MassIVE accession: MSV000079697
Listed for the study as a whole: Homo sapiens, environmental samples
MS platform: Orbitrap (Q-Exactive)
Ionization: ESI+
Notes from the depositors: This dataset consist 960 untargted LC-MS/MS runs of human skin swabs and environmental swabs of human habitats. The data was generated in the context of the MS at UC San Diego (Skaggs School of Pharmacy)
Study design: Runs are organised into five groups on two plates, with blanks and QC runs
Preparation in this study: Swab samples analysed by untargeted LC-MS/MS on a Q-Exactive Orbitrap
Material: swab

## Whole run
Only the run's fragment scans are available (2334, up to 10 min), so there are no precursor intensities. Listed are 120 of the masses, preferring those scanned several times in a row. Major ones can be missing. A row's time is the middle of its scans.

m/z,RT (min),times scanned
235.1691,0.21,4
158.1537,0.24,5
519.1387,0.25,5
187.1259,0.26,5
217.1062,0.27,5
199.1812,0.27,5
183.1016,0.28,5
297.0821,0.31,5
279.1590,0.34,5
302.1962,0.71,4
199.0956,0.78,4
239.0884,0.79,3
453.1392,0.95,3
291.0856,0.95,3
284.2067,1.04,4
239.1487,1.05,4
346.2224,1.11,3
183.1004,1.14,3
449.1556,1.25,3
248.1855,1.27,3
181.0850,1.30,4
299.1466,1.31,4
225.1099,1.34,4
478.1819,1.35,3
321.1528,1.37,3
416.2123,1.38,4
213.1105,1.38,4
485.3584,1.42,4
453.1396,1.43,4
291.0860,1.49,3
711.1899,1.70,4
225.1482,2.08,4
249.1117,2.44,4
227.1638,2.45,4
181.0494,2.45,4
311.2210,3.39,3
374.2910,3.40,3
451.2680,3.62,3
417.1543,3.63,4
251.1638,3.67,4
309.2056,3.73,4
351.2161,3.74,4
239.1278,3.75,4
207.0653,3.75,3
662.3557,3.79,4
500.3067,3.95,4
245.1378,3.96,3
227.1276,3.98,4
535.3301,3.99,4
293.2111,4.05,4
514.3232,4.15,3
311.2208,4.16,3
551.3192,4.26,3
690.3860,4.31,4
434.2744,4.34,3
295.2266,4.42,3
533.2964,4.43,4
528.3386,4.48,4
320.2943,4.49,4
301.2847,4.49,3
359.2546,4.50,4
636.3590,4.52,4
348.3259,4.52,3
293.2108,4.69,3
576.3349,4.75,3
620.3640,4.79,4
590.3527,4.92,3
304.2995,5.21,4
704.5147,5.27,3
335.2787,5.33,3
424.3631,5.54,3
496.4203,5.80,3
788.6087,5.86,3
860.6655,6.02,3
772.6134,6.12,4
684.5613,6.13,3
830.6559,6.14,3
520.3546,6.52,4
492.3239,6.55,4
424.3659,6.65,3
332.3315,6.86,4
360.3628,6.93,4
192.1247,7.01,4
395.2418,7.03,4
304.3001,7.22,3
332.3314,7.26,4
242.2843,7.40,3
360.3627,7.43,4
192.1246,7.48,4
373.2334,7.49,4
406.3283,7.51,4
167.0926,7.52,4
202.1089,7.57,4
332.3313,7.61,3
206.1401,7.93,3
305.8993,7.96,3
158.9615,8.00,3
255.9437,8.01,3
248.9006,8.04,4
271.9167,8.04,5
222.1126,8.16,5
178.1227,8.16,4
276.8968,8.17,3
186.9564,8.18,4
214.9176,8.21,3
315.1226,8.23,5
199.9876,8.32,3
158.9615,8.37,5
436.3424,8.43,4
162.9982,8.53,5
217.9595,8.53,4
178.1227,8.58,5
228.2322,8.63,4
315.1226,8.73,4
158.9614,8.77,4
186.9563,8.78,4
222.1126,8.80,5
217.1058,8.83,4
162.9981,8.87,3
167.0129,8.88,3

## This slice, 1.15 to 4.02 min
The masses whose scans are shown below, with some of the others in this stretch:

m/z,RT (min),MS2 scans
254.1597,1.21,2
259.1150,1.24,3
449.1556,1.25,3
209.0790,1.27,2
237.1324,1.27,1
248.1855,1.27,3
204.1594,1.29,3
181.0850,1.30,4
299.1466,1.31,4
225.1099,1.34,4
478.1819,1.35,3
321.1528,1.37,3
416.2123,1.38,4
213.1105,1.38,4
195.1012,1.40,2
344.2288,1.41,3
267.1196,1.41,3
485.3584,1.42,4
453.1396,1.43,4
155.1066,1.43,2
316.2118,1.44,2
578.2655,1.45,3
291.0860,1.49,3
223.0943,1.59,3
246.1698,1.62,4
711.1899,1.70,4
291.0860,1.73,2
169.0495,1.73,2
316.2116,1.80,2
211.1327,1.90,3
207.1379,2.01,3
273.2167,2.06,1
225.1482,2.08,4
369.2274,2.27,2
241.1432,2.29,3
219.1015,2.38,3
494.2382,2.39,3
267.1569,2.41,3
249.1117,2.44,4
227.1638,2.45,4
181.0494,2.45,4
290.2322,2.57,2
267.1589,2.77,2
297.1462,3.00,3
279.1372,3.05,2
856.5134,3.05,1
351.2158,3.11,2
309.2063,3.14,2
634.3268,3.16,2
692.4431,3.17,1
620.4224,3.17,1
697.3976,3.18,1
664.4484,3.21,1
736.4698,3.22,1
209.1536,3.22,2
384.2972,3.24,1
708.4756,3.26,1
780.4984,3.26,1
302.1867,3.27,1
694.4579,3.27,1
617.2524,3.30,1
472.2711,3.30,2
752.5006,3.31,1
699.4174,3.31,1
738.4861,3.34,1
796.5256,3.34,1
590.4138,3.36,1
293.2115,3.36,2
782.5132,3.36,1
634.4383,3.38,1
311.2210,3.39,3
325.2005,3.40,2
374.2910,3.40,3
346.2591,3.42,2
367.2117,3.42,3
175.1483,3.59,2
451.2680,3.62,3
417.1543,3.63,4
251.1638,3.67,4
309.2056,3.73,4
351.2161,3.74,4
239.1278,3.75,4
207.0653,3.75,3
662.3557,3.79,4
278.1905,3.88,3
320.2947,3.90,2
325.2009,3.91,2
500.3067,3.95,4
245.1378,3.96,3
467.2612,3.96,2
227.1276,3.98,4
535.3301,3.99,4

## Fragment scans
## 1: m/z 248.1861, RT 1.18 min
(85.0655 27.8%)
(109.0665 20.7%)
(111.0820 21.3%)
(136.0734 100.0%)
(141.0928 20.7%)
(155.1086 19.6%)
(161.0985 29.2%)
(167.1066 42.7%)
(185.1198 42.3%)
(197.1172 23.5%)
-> Tentative composition C12H26NO4+. Some main peaks are unassigned, so the spectrum may be mixed.

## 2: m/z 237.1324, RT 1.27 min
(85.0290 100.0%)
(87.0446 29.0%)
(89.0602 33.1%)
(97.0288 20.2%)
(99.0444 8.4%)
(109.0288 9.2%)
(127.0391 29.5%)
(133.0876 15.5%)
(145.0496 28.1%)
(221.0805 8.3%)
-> Tentative composition C10H21O6+. This ion alone may not settle the call.
Peak assignments: 127.0391 = C6H7O3+; 109.0288 = C6H5O2+; 99.0444 = C5H7O2+; 97.0288 = C5H5O2+; 89.0602 = C4H9O2+ (C6H12O4 lost); 87.0446 = C4H7O2+ (C6H14O4 lost); 85.0290 = C4H5O2+

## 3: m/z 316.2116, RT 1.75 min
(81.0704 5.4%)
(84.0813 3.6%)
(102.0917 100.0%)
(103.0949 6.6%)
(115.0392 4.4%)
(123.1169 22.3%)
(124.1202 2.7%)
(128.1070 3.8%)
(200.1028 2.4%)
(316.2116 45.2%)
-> Likely formula C16H29NO5 ([M+H]+, ion C16H30NO5+). Class: Fatty Acyls.
Peak assignments: 316.2116 = precursor; 123.1169 = C9H15+ (C7H15NO5 lost); 115.0392 = C5H7O3+; 102.0917 = C5H12NO+; 81.0704 = C6H9+
Possible structures for C16H29NO5 [M+H]+ (probability): COC(=O)CCC(=O)OCCN1C(C)(C)CC(O)CC1(C)C: 0.11; CC1(C)CC(OC(=O)CCCC(=O)O)CC(C)(C)N1CCO (in silico): 0.03; COC(=O)CCC(=O)OC1CC(C)(C)N(CCO)C(C)(C)C1 (in silico): 0.03; other: 0.83

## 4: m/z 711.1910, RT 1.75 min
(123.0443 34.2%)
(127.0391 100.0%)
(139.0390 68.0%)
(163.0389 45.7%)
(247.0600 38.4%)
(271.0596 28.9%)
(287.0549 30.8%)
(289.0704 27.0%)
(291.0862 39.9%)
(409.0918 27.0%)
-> Likely formula C35H34O16 ([M+H]+, ion C35H35O16+). Class: Flavonoids.
Peak assignments: 409.0918 = C22H17O8+; 291.0862 = C15H15O6+; 289.0704 = C15H13O6+; 287.0549 = C15H11O6+; 271.0596 = C15H11O5+; 247.0600 = C13H11O5+; 163.0389 = C9H7O3+; 139.0390 = C7H7O3+; 127.0391 = C6H7O3+; 123.0443 = C7H7O2+
Possible structures for C35H34O16 [M+H]+ (probability): Oc1cc(O)c2c(c1)OC(c1ccc(O)c(O)c1)C(OC1OCC(O)C(O)C1O)C2c1c(O)cc(O)c2c1OC(c1ccc(O)c(O)c1)C(O)C2 (in silico): 0.16; Oc1cc(O)c2c(c1)OC(c1ccc(O)c(O)c1)C(O)C2c1c(OC2OCC(O)C(O)C2O)cc(O)c2c1OC(c1ccc(O)c(O)c1)C(O)C2: 0.06; other: 0.78

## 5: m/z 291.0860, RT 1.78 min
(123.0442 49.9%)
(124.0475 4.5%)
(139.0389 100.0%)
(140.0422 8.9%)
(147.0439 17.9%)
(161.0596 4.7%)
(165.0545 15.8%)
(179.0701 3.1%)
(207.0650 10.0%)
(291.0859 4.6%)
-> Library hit: epicatechin; C15H14O6; [M+H]+; Oc1cc(O)c2c(c1)OC(c1ccc(O)c(O)c1)C(O)C2. The spectrum does not separate it from 3`,4,4`,5,7-Pentahydroxyflavan (Oc1cc(O)c2c(c1)OC(c1ccc(O)c(O)c1)CC2O). Compound class: Flavonoids.
Peak assignments: 291.0859 = precursor; 207.0650 = C11H11O4+ (C4H4O2 lost); 179.0701 = C10H11O3+ (C5H4O3 lost); 165.0545 = C9H9O3+ (C6H6O3 lost); 161.0596 = C10H9O2+ (C5H6O4 lost); 147.0439 = C9H7O2+ (C6H8O4 lost); 139.0389 = C7H7O3+ (C8H8O3 lost); 123.0442 = C7H7O2+ (C8H8O4 lost)

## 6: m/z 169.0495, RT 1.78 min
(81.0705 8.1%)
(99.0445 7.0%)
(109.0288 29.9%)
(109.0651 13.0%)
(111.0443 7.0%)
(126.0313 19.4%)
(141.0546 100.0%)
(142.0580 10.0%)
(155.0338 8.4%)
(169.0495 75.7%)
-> Likely formula C8H8O4 ([M+H]+, ion C8H9O4+).
Peak assignments: 169.0495 = precursor; 155.0338 = C7H7O4+ (CH2 lost); 141.0546 = C7H9O3+ (CO lost); 126.0313 = C6H6O3+•; 111.0443 = C6H7O2+ (C2H2O2 lost); 109.0288 = C6H5O2+ (C2H4O2 lost); 99.0445 = C5H7O2+ (C3H2O2 lost); 81.0705 = C6H9+ (C2O4 lost)

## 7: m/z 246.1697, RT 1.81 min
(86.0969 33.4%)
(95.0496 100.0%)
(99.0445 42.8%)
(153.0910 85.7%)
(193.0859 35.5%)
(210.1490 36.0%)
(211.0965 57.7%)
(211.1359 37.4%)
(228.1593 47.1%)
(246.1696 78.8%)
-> Composition C12H24NO4+; not identified further.
Peak assignments: 246.1696 = precursor; 228.1593 = C12H22NO3+ (H2O lost); 210.1490 = C12H20NO2+ (2 H2O lost); 153.0910 = C9H13O2+; 99.0445 = C5H7O2+ (C7H17NO2 lost); 95.0496 = C6H7O+

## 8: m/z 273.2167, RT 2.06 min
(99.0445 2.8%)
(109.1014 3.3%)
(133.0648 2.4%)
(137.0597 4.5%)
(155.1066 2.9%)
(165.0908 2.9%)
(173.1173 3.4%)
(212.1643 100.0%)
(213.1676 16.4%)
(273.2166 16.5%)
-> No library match. Formula candidates: C14H29N2O3+ 0.26.

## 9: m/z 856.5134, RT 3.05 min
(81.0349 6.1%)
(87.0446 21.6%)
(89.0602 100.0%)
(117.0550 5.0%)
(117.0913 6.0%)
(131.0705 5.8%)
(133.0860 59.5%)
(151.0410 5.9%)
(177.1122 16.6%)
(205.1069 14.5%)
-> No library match. No formula scored well. By mass alone: 131.0705 C6H11O3+, 117.0913 C6H13O2+, 89.0602 C4H9O2+, 87.0446 C4H7O2+.

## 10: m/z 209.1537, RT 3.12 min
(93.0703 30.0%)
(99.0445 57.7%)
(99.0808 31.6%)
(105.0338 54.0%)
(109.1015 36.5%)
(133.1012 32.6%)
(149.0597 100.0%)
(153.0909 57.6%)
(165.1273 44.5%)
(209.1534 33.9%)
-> Likely formula C13H20O2 ([M+H]+, ion C13H21O2+).
Peak assignments: 209.1534 = precursor; 165.1273 = C11H17O+ (C2H4O lost); 153.0909 = C9H13O2+ (C4H8 lost); 109.1015 = C8H13+ (C5H8O2 lost); 105.0338 = C7H5O+; 99.0808 = C6H11O+ (C7H10O lost); 99.0445 = C5H7O2+ (C8H14 lost); 93.0703 = C7H9+ (C6H12O2 lost)
Possible structures for C13H20O2 [M+H]+ (probability): CC(=O)C=CC12OC1(C)CCCC2(C)C: 0.06; hydroxy-beta-ionone, CC(=O)C=CC1=C(C)CC(O)CC1(C)C: 0.04; other: 0.90

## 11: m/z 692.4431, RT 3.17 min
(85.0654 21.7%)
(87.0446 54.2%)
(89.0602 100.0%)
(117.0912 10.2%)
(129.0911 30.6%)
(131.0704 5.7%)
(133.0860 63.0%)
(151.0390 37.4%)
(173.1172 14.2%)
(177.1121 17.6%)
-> Likely formula C31H62O15 ([M+NH4]+, ion C31H66NO15+).
Peak assignments: 177.1121 = C8H17O4+; 173.1172 = C9H17O3+; 151.0390 = C8H7O3+; 131.0704 = C6H11O3+; 129.0911 = C7H13O2+; 117.0912 = C6H13O2+; 89.0602 = C4H9O2+; 87.0446 = C4H7O2+; 85.0654 = C5H9O+
Possible structures for C31H62O15 [M+NH4]+ (probability): C=CCOCCOCCOCCOCCOCCOCCOCCOCCOCCOCCOCCOCCOCCOCCO: 0.37; C=C(C)OCCOCCOCCOCCOCCOCCOCCOCCOCCOCCOCCOCCOCCOCCO (in silico): 0.03; other: 0.60

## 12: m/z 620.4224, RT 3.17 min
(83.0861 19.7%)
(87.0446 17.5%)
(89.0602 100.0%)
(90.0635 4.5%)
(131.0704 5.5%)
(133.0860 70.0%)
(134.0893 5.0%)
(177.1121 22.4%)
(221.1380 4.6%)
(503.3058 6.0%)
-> Tentative composition C28H62NO13+.
Peak assignments: 503.3058 = C22H47O12+ (C6H15NO lost); 221.1380 = C10H21O5+; 177.1121 = C8H17O4+; 131.0704 = C6H11O3+; 89.0602 = C4H9O2+; 87.0446 = C4H7O2+; 83.0861 = C6H11+

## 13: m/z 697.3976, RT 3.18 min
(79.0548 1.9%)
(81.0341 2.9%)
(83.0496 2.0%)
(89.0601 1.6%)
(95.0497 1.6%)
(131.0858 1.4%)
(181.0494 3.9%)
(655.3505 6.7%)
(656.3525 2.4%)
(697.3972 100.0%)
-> Elutes with scan 11, and together they fit one molecule, C31H62O15, as [M+NH4]+ there and [M+Na]+ here. So this ion is probably C31H62NaO15+.
Peak assignments: 697.3972 = precursor; 655.3505 = C28H56NaO15+ (C3H6 lost); 181.0494 = C9H9O4+; 131.0858 = C10H11+; 95.0497 = C6H7O+; 89.0601 = C4H9O2+; 83.0496 = C5H7O+; 81.0341 = C5H5O+; 79.0548 = C6H7+

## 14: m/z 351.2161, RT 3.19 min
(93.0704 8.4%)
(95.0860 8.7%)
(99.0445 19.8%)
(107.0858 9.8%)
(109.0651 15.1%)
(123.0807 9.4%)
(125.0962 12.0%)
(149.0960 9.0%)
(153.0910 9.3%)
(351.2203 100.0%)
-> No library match. Formula candidates: C20H31O5+ 0.87. If C20H31O5+: assigned product ions: 153.0910 C9H13O2+, 149.0960 C10H13O+, 125.0962 C8H13O+, 123.0807 C8H11O+, 109.0651 C7H9O+, 107.0858 C8H11+, 99.0445 C5H7O2+, 95.0860 C7H11+, 93.0704 C7H9+.

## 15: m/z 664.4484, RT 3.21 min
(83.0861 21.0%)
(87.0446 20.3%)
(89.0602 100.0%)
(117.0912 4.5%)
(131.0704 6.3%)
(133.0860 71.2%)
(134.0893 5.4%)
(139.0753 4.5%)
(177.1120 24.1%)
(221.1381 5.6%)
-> Likely formula C30H62O14 ([M+NH4]+, ion C30H66NO14+). This scan alone may not settle the call.
Peak assignments: 221.1381 = C10H21O5+; 177.1120 = C8H17O4+; 139.0753 = C8H11O2+; 131.0704 = C6H11O3+; 117.0912 = C6H13O2+; 89.0602 = C4H9O2+; 87.0446 = C4H7O2+; 83.0861 = C6H11+

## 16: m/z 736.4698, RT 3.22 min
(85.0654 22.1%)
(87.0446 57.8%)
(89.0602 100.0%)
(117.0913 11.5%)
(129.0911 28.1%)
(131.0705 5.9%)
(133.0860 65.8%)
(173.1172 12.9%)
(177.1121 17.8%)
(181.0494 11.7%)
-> Tentative composition C33H70NO16+.
Peak assignments: 181.0494 = C9H9O4+; 177.1121 = C8H17O4+; 173.1172 = C9H17O3+; 131.0705 = C6H11O3+; 129.0911 = C7H13O2+; 117.0913 = C6H13O2+; 89.0602 = C4H9O2+; 87.0446 = C4H7O2+; 85.0654 = C5H9O+
Possible structures for C33H66O16 [M+NH4]+ (probability): C=CCOCCOCCOCCOCCOCCOCCOCCOCCOCCOCCOCCOCCOCCOCCOCCO: 0.27; C=C(C)OCCOCCOCCOCCOCCOCCOCCOCCOCCOCCOCCOCCOCCOCCOCCO (in silico): 0.03; other: 0.70

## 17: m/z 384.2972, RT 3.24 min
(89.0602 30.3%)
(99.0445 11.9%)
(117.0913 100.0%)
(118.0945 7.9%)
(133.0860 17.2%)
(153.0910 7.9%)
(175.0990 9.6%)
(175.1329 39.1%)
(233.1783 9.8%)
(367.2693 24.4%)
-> Likely formula C18H38O7 ([M+NH4]+, ion C18H42NO7+). Class: Organooxygen compounds.
Peak assignments: 367.2693 = C18H39O7+ (NH3 lost); 175.1329 = C9H19O3+; 153.0910 = C9H13O2+; 117.0913 = C6H13O2+; 99.0445 = C5H7O2+; 89.0602 = C4H9O2+
Possible structures for C18H38O7 [M+NH4]+ (probability): OCCCOCCCOCCCOCCCOCCCOCCCO: 0.18; other: 0.82

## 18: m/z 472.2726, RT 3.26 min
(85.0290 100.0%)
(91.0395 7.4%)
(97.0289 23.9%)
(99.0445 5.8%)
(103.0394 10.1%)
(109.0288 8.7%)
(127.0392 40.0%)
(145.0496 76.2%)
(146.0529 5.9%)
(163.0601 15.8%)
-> Tentative composition C20H42NO11+. This scan alone may not settle the call.
Peak assignments: 163.0601 = C6H11O5+; 145.0496 = C6H9O4+; 127.0392 = C6H7O3+; 109.0288 = C6H5O2+; 103.0394 = C4H7O3+; 99.0445 = C5H7O2+; 97.0289 = C5H5O2+; 91.0395 = C3H7O3+; 85.0290 = C4H5O2+
Possible structures for C20H38O11 [M+NH4]+ (probability): CCCCCCCCOC1OC(CO)C(OC2OC(CO)C(O)C(O)C2O)C(O)C1O: 0.10; other: 0.90

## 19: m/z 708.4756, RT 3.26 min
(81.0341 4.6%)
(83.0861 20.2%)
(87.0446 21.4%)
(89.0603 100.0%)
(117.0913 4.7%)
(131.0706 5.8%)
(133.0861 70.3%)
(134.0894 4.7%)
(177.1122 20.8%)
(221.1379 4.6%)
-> Tentative composition C32H70NO15+. This scan alone may not settle the call.
Peak assignments: 221.1379 = C10H21O5+; 177.1122 = C8H17O4+; 131.0706 = C6H11O3+; 117.0913 = C6H13O2+; 89.0603 = C4H9O2+; 87.0446 = C4H7O2+; 83.0861 = C6H11+; 81.0341 = C5H5O+

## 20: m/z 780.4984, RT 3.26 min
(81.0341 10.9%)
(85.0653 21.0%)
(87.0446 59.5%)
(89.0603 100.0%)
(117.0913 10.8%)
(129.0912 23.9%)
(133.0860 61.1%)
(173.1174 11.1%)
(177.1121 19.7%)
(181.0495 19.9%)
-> Likely formula C35H70O17 ([M+NH4]+, ion C35H74NO17+).
Peak assignments: 181.0495 = C9H9O4+; 177.1121 = C8H17O4+; 173.1174 = C9H17O3+; 129.0912 = C7H13O2+; 117.0913 = C6H13O2+; 89.0603 = C4H9O2+; 87.0446 = C4H7O2+; 85.0653 = C5H9O+; 81.0341 = C5H5O+
Possible structures for C35H70O17 [M+NH4]+ (probability): C=CCOCCOCCOCCOCCOCCOCCOCCOCCOCCOCCOCCOCCOCCOCCOCCOCCO: 0.31; other: 0.69

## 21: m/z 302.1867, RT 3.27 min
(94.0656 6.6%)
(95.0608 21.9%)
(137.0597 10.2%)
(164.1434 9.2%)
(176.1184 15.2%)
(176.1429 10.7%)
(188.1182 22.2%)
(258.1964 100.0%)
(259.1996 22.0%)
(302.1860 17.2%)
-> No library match. Formula candidates: C17H24N3O2+ 0.64. Top candidate: [M+H]+ of C17H23N3O2. If C17H24N3O2+: assigned product ions: 258.1964 C16H24N3+, 188.1182 C11H14N3+, 176.1429 C12H18N+, 176.1184 C10H14N3+, 164.1434 C11H18N+, 137.0597 C8H9O2+, 95.0608 C5H7N2+, 94.0656 C6H8N+. Neutral losses: CO2 to 258.1964.

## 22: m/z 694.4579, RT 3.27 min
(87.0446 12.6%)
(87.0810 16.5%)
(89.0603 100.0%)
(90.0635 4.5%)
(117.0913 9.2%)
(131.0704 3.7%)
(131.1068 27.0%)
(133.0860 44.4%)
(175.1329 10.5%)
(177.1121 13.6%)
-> Tentative composition C31H68NO15+.
Peak assignments: 177.1121 = C8H17O4+; 175.1329 = C9H19O3+; 131.1068 = C7H15O2+; 117.0913 = C6H13O2+; 89.0603 = C4H9O2+; 87.0810 = C5H11O+; 87.0446 = C4H7O2+
Possible structures for C31H64O15 [M+NH4]+ (probability): CCCOCCOCCOCCOCCOCCOCCOCCOCCOCCOCCOCCOCCOCCOCCO: 0.26; other: 0.74

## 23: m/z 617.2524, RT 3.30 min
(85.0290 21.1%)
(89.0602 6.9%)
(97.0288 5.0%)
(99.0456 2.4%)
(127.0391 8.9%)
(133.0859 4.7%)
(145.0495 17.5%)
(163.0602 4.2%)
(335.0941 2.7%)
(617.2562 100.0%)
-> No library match. No formula scored well. By mass alone: 127.0391 C6H7O3+, 97.0288 C5H5O2+, 89.0602 C4H9O2+, 85.0290 C4H5O2+.

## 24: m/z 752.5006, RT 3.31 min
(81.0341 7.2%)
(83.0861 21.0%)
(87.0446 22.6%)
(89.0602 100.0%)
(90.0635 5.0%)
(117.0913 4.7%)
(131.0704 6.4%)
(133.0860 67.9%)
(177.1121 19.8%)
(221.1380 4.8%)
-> Tentative composition C34H74NO16+.
Peak assignments: 221.1380 = C10H21O5+; 177.1121 = C8H17O4+; 131.0704 = C6H11O3+; 117.0913 = C6H13O2+; 89.0602 = C4H9O2+; 87.0446 = C4H7O2+; 83.0861 = C6H11+; 81.0341 = C5H5O+

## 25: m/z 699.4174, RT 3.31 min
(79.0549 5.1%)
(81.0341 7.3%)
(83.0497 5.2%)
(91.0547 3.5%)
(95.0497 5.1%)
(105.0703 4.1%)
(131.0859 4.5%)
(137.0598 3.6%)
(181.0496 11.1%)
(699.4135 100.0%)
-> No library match. No formula scored well. By mass alone: 131.0859 C10H11+, 105.0703 C8H9+, 95.0497 C6H7O+, 91.0547 C7H7+, 83.0497 C5H7O+, 81.0341 C5H5O+, 79.0549 C6H7+.

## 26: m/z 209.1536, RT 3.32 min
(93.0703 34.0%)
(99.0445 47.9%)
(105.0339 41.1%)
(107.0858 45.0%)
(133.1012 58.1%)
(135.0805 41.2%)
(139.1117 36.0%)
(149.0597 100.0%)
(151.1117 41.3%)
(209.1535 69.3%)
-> Likely formula C13H20O2 ([M+H]+, ion C13H21O2+).
Peak assignments: 209.1535 = precursor; 151.1117 = C10H15O+ (C3H6O lost); 139.1117 = C9H15O+ (C4H6O lost); 135.0805 = C9H11O+ (C4H10O lost); 107.0858 = C8H11+ (C5H10O2 lost); 105.0339 = C7H5O+; 99.0445 = C5H7O2+ (C8H14 lost); 93.0703 = C7H9+ (C6H12O2 lost)
Possible structures for C13H20O2 [M+H]+ (probability): CC(=O)C=CC12OC1(C)CCCC2(C)C: 0.08; hydroxy-beta-ionone, CC(=O)C=CC1=C(C)CC(O)CC1(C)C: 0.06; other: 0.86

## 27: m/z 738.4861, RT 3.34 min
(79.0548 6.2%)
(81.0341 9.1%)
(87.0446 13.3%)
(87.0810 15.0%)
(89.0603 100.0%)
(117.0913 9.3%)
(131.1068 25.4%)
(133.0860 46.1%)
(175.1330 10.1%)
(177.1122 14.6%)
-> Likely formula C33H68O16 ([M+NH4]+, ion C33H72NO16+). Class: Organooxygen compounds. This scan alone may not settle the call.
Peak assignments: 177.1122 = C8H17O4+; 175.1330 = C9H19O3+; 131.1068 = C7H15O2+; 117.0913 = C6H13O2+; 89.0603 = C4H9O2+; 87.0810 = C5H11O+; 87.0446 = C4H7O2+; 81.0341 = C5H5O+; 79.0548 = C6H7+
Possible structures for C33H68O16 [M+NH4]+ (probability): CCCOCCOCCOCCOCCOCCOCCOCCOCCOCCOCCOCCOCCOCCOCCOCCO: 0.13; other: 0.87

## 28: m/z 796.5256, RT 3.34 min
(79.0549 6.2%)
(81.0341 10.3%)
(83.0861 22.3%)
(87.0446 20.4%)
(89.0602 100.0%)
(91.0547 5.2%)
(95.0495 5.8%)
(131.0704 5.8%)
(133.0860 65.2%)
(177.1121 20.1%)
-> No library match. No formula scored well. By mass alone: 131.0704 C6H11O3+, 95.0495 C6H7O+, 91.0547 C7H7+, 89.0602 C4H9O2+, 87.0446 C4H7O2+, 83.0861 C6H11+, 81.0341 C5H5O+, 79.0549 C6H7+.

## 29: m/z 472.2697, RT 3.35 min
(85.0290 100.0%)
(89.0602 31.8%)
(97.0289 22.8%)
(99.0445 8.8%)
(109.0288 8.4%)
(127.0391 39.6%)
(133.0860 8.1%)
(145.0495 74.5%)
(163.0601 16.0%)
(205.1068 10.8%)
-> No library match. Formula candidates: C27H38NO6+ 0.82. If C27H38NO6+: assigned ions: 205.1068 C9H17O5+, 163.0601 C6H11O5+, 145.0495 C6H9O4+, 127.0391 C6H7O3+, 109.0288 C6H5O2+, 99.0445 C5H7O2+, 97.0289 C5H5O2+, 85.0290 C4H5O2+.

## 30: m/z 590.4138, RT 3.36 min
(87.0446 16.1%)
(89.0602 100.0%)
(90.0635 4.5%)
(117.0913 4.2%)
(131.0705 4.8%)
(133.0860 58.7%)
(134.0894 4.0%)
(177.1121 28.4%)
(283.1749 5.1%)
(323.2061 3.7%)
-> Likely formula C27H56O12 ([M+NH4]+, ion C27H60NO12+). Class: Organooxygen compounds.
Peak assignments: 283.1749 = C12H27O7+; 177.1121 = C8H17O4+; 131.0705 = C6H11O3+; 117.0913 = C6H13O2+; 89.0602 = C4H9O2+; 87.0446 = C4H7O2+
Possible structures for C27H56O12 [M+NH4]+ (probability): CC(CO)OCC(C)OCC(C)OCC(C)OCC(C)OCCOCCOCCOCCOCCOCCO (in silico): 0.13; CCC(C)COCCOCCOCCOCCOCCOCCOCCOCCOCCOCCOCCO: 0.07; CCCCCOCCOCCOCCOCCOCCOCCOCCOCCOCCOCCOCCO: 0.03; other: 0.77

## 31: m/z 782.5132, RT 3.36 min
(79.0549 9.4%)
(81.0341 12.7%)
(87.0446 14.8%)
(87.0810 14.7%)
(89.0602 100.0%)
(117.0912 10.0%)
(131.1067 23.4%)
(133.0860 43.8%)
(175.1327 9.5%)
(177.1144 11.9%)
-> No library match. No formula scored well. By mass alone: 131.1067 C7H15O2+, 117.0912 C6H13O2+, 89.0602 C4H9O2+, 87.0810 C5H11O+, 87.0446 C4H7O2+, 81.0341 C5H5O+, 79.0549 C6H7+.

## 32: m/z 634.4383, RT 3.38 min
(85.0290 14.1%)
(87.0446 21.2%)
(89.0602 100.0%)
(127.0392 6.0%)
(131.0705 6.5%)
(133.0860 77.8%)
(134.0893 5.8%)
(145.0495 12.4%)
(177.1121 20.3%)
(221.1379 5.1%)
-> Likely formula C29H60O13 ([M+NH4]+, ion C29H64NO13+). Class: Organooxygen compounds. This scan alone may not settle the call.
Peak assignments: 221.1379 = C10H21O5+; 177.1121 = C8H17O4+; 145.0495 = C6H9O4+; 131.0705 = C6H11O3+; 127.0392 = C6H7O3+; 89.0602 = C4H9O2+; 87.0446 = C4H7O2+; 85.0290 = C4H5O2+

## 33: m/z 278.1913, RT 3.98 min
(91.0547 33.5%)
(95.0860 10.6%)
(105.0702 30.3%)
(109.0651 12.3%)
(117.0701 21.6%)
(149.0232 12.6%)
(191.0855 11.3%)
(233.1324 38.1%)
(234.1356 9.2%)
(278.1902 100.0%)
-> Tentative composition C20H24N+. Class: Dibenzocycloheptenes.
Peak assignments: 278.1902 = precursor; 233.1324 = C18H17+ (C2H7N lost); 191.0855 = C15H11+ (C5H13N lost); 117.0701 = C9H9+ (C11H15N lost); 105.0702 = C8H9+ (C12H15N lost); 95.0860 = C7H11+ (C13H13N lost); 91.0547 = C7H7+ (C13H17N lost)

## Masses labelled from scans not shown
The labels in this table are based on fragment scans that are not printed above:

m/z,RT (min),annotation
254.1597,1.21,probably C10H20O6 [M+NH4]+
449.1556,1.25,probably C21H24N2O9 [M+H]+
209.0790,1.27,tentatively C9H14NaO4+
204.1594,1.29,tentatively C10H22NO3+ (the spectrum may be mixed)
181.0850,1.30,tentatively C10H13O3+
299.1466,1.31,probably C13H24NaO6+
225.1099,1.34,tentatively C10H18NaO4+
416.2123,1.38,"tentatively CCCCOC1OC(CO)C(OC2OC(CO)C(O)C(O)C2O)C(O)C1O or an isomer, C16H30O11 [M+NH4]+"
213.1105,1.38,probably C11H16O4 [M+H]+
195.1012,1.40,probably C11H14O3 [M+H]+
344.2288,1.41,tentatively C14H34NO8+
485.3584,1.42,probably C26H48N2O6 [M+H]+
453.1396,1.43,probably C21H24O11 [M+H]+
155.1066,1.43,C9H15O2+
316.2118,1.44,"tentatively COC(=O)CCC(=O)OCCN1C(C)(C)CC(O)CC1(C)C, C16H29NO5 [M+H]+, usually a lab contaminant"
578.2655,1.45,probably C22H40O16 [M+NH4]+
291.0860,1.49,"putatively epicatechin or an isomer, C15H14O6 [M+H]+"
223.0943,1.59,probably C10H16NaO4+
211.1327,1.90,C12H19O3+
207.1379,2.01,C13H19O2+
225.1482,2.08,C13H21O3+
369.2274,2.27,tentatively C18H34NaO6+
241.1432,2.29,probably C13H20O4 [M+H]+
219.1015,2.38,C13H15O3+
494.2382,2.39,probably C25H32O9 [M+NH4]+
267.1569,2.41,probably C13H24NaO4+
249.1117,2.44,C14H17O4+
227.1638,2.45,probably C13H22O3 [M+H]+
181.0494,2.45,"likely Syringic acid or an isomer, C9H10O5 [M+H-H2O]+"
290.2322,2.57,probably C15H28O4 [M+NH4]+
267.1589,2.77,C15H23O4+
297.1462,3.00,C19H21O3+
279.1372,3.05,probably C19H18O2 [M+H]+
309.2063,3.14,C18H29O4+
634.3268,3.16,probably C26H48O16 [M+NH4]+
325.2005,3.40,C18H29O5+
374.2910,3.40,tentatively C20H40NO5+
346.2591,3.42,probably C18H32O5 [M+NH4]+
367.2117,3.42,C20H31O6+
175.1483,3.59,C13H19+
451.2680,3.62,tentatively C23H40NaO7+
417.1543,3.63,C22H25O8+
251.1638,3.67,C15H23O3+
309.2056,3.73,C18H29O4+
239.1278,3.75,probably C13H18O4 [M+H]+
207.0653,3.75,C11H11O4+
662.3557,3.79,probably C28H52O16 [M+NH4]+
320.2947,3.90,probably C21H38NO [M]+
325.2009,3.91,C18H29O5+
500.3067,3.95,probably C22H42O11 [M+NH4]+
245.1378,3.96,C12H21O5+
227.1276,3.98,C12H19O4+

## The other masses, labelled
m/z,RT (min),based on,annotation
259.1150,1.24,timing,probably [M+Na]+ of the molecule that gives 254.1597 (C10H20O6)
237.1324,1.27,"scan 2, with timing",probably [M+H]+ of the molecule that gives 254.1597 (C10H20O6)
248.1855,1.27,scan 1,tentatively C12H26NO4+ (the spectrum may be mixed)
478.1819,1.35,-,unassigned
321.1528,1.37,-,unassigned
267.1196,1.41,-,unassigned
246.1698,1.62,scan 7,C12H24NO4+
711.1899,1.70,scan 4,probably C35H34O16 [M+H]+
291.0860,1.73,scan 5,"putatively epicatechin or an isomer, C15H14O6 [M+H]+"
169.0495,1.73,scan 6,probably C8H8O4 [M+H]+
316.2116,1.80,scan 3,probably C16H29NO5 [M+H]+
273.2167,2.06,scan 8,unassigned
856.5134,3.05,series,"probably an ethoxylated polymer, in a series with steps of C2H4O"
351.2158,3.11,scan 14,unassigned
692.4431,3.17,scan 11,"probably C31H62O15 [M+NH4]+, in a PEG-type series, so probably a contaminant"
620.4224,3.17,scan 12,"tentatively C28H62NO13+, in a PEG-type series, so probably a contaminant"
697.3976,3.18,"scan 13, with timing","probably [M+Na]+ of the molecule that gives 692.4431 (C31H62O15), in a PEG-type series, so probably a contaminant"
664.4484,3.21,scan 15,"probably C30H62O14 [M+NH4]+, in a PEG-type series, so probably a contaminant"
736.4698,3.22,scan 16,"tentatively C33H70NO16+, in a PEG-type series, so probably a contaminant"
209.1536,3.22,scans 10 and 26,probably C13H20O2 [M+H]+
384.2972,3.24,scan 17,probably C18H38O7 [M+NH4]+
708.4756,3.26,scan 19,"tentatively C32H70NO15+, in a PEG-type series, so probably a contaminant"
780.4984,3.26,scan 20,"probably C35H70O17 [M+NH4]+, in a PEG-type series, so probably a contaminant"
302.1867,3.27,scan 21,unassigned
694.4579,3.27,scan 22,"tentatively C31H68NO15+, in a PEG-type series, so probably a contaminant"
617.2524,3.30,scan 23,unassigned
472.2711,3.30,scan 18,tentatively C20H42NO11+
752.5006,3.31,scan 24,"tentatively C34H74NO16+, in a PEG-type series, so probably a contaminant"
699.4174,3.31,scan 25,unassigned
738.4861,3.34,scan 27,"probably C33H68O16 [M+NH4]+, in a PEG-type series, so probably a contaminant"
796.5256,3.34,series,"probably an ethoxylated polymer, in a series with steps of C2H4O"
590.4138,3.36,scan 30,probably C27H56O12 [M+NH4]+
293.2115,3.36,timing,probably [M+H-2H2O]+ of the molecule that gives 346.2591 (C18H32O5)
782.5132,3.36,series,"probably an ethoxylated polymer, in a series with steps of C2H4O"
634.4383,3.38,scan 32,probably C29H60O13 [M+NH4]+
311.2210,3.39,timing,probably [M+H-H2O]+ of the molecule that gives 346.2591 (C18H32O5)
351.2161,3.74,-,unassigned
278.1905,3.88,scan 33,tentatively C20H24N+
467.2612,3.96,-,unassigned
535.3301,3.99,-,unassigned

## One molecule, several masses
- At 1.21 min, 3 masses probably come from one molecule, C10H20O6: 254.1597 [M+NH4]+, 237.1324 [M+H]+ and 259.1150 [M+Na]+.
- At 3.17 min, 2 masses probably come from one molecule, C31H62O15, in a PEG-type series, so probably a contaminant: 692.4431 [M+NH4]+ and 697.3976 [M+Na]+.
- At 3.42 min, 3 masses probably come from one molecule, C18H32O5: 346.2591 [M+NH4]+, 311.2210 [M+H-H2O]+ and 293.2115 [M+H-2H2O]+.